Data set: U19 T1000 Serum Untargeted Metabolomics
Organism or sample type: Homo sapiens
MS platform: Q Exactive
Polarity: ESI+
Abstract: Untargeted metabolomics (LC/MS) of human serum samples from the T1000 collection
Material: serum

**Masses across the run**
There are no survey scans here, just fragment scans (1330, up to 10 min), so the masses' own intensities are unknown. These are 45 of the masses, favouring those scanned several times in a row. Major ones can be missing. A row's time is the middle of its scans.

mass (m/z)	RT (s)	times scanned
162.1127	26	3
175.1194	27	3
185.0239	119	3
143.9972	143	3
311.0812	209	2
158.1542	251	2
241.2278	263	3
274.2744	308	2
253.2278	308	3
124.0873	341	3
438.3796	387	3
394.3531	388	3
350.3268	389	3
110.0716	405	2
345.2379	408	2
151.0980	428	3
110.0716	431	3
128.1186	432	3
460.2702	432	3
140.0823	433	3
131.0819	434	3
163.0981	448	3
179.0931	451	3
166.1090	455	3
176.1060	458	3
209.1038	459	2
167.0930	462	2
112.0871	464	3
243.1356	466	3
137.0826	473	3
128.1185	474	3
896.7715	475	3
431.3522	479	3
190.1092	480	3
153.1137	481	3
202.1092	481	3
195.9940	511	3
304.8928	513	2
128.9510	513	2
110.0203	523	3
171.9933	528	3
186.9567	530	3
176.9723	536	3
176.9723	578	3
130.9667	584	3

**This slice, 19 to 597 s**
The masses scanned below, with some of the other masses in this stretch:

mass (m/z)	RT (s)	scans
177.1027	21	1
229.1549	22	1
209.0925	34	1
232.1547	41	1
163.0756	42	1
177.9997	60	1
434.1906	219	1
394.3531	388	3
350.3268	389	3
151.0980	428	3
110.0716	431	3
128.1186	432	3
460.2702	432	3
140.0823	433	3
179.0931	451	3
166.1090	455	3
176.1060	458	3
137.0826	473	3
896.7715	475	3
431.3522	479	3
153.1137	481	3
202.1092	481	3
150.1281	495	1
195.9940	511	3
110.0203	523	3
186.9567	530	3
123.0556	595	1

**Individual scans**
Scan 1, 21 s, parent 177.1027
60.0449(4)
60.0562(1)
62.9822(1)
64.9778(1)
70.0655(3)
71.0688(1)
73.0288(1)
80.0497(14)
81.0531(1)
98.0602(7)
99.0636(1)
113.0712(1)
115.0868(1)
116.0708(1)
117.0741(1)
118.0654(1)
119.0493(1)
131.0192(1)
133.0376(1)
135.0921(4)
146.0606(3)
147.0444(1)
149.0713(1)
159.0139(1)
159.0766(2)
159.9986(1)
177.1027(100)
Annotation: cotinine, CN1C(=O)CCC1c1cccnc1; C10H12N2O, [M+H]+. No standard was run. (p = 0.94). Likely class: Pyridines and derivatives.
Annotated peaks: 60.0449 C2H6NO+ | 70.0655 C4H8N+ pyrrolinium (proline/pyrrolidine immonium) | 80.0497 C5H6N+ (*c1cccnc1) | 98.0602 C5H8NO+ (*C1CCC(=O)N1C) | 113.0712 C5H9N2O+ (C5H4 lost) | 118.0654 C8H8N+ (C2H5NO lost) | 119.0493 C8H7O+ (C2H6N2 lost) | 135.0921 C8H11N2+ (C2H2O lost) | 146.0606 C9H8NO+ (CH5N lost) | 149.0713 C8H9N2O+ (C2H4 lost) | 177.1027 precursor
Chance of each structure for C10H12N2O [M+H]+: cotinine, CN1C(=O)CCC1c1cccnc1 0.94 | other 0.06

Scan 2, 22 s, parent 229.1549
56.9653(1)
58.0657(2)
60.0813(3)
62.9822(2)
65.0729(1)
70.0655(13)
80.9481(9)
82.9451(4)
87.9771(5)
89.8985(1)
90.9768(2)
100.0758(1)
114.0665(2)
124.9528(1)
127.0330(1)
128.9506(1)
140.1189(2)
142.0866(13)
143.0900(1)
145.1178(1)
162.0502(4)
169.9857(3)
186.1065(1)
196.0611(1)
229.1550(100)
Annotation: Composition C11H21N2O3+; not identified further. (p = 1.00). Likely class: Carboxylic acids and derivatives.
Annotated peaks: 58.0657 C3H8N+ | 60.0813 C3H10N+ | 70.0655 C4H8N+ | 100.0758 C5H10NO+ | 142.0866 C7H12NO2+ (C4H9NO lost) | 229.1550 precursor

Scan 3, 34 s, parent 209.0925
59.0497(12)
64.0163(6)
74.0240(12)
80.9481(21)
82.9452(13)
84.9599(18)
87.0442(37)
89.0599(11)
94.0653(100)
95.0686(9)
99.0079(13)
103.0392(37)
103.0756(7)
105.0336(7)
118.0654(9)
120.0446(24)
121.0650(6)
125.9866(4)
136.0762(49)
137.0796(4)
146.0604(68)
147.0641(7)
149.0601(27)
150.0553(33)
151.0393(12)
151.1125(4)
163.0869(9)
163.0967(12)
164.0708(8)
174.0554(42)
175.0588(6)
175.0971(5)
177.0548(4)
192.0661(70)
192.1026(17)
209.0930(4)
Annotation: Tentative: Kynurenine (C10H12N2O3, [M+H]+), Nc1ccccc1C(=O)CC(N)C(=O)O, or a close isomer.
Annotated peaks: 74.0240 C2H4NO2+ | 94.0653 C6H8N+ | 99.0079 C4H3O3+ | 118.0654 C8H8N+ (C2H5NO3 lost) | 120.0446 C7H6NO+ (C3H7NO2 lost) | 136.0762 C8H10NO+ (C2H3NO2 lost) | 146.0604 C9H8NO+ (CH5NO2 lost) | 150.0553 C8H8NO2+ (C2H5NO lost) | 163.0869 C9H11N2O+ (CH2O2 lost) | 164.0708 C9H10NO2+ (CH3NO lost) | 174.0554 C10H8NO2+ (H2O + NH3 lost) | 192.0661 C10H10NO3+ (NH3 lost) | 209.0930 precursor

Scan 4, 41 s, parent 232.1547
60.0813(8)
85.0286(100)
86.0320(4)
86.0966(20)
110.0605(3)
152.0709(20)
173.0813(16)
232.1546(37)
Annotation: [M+H]+ of CAR 4:0, C11H21NO4 (rule-based lipid annotation).
Annotated peaks: 60.0813 C3H10N+ | 85.0286 C4H5O2+ | 86.0966 C5H12N+ | 152.0709 C8H10NO2+ | 173.0813 C8H13O4+ (C3H9N lost) | 232.1546 precursor

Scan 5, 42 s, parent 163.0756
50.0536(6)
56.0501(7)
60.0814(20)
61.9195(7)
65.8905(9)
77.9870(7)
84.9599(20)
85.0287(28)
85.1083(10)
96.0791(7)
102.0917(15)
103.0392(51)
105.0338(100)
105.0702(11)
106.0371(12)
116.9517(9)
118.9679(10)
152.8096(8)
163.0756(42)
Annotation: Ion C10H11O2+, likely [M+H]+ of C10H10O2; structure open. (p = 0.91).
Annotated peaks: 85.0287 C4H5O2+ (C6H6 lost) | 105.0338 C7H5O+ (C3H6O lost) | 105.0702 C8H9+ (C2H2O2 lost) | 163.0756 precursor
Chance of each structure for C10H10O2 [M+H]+: Benzoylacetone, CC(=O)CC(=O)c1ccccc1 0.36 | Allyl benzoate, C=CCOC(=O)c1ccccc1 0.12 | 2-methyl-7,8-dihydrochromen-4-one, Cc1cc(=O)c2c(o1)CCC=C2 0.10 | other 0.42

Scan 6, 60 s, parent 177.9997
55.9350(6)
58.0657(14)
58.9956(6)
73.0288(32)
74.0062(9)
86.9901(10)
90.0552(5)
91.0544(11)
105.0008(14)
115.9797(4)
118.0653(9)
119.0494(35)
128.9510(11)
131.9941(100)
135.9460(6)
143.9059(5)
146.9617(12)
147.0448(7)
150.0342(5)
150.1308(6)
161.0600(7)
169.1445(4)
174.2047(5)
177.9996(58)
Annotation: Ion C5H8NO2S2+, likely [M+H]+ of C5H7NO2S2; structure open. This scan alone may not settle the call. (p = 0.89).
Annotated peaks: 58.0657 C3H8N+ | 58.9956 C2H3S+ | 73.0288 C3H5O2+ | 74.0062 C2H4NS+ | 86.9901 C3H3OS+ (C2H5NOS lost) | 105.0008 C3H5O2S+ (C2H3NS lost) | 115.9797 C3H2NO2S+ (C2H6S lost) | 131.9941 C4H6NS2+ (CH2O2 lost) | 177.9996 precursor
Chance of each structure for C5H7NO2S2 [M+H]+: CSC1=NC(C(=O)O)CS1 (in silico) 0.14 | CN1C(=S)SCC1C(=O)O (in silico) 0.03 | other 0.83

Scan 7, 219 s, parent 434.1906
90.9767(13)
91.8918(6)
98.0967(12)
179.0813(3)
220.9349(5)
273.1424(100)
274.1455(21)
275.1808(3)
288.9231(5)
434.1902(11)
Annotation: Likely Brexpiprazole, O=c1ccc2ccc(OCCCCN3CCN(c4cccc5sccc45)CC3)cc2[nH]1 (C25H27N3O2S, [M+H]+). (p = 0.71). Likely class: Diazinanes.
Annotated peaks: 98.0967 C6H12N+ | 273.1424 C16H21N2S+ (*CCCCN1CCN(c2cccc3sccc23)CC1) | 434.1902 precursor
Chance of each structure for C25H27N3O2S [M+H]+: Brexpiprazole, O=c1ccc2ccc(OCCCCN3CCN(c4cccc5sccc45)CC3)cc2[nH]1 0.71 | O=c1ccc2cccc(OCCCCN3CCN(c4cccc5sccc45)CC3)c2[nH]1 0.05 | other 0.24

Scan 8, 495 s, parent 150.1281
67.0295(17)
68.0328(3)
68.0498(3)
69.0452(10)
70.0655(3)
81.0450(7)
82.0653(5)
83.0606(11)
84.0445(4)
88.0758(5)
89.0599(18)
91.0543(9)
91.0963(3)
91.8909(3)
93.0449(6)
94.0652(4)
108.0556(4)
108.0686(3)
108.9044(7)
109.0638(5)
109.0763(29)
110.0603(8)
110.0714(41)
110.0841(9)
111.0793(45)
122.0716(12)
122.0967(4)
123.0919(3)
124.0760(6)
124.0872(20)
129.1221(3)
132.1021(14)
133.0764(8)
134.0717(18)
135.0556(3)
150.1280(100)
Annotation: Ion formula probably C10H16N+. Much of the strong signal is not assigned to this ion.

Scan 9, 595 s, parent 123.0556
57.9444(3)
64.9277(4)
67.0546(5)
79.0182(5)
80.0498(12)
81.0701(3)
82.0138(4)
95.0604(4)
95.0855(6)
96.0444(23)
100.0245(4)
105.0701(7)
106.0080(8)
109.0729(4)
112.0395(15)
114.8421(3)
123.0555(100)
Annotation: Ion C6H7N2O+, likely [M+H]+ of C6H6N2O; structure open.

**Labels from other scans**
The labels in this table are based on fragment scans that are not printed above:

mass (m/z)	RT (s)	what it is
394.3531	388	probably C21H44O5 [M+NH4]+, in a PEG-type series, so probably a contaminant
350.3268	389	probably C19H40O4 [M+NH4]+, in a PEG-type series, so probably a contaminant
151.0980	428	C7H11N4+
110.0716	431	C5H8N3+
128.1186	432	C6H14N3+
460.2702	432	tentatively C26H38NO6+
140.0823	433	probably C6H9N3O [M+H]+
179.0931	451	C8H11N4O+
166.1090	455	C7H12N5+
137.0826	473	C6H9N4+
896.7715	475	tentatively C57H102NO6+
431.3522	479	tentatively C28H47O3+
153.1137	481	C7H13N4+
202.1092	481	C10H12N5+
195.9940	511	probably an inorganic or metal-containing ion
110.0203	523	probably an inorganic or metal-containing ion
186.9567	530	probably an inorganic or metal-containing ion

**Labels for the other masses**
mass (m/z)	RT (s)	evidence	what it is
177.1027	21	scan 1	cotinine, C10H12N2O [M+H]+
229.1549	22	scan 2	C11H21N2O3+
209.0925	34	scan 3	tentatively Kynurenine or an isomer, C10H12N2O3 [M+H]+
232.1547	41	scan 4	CAR 4:0, C11H21NO4 [M+H]+
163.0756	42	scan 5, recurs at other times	probably C10H10O2 [M+H]+ (perhaps background, or a peak's tail)
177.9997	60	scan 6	probably C5H7NO2S2 [M+H]+
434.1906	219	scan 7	likely Brexpiprazole, C25H27N3O2S [M+H]+
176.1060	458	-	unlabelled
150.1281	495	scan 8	tentatively C10H16N+ (the spectrum may be mixed)
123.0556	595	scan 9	probably C6H6N2O [M+H]+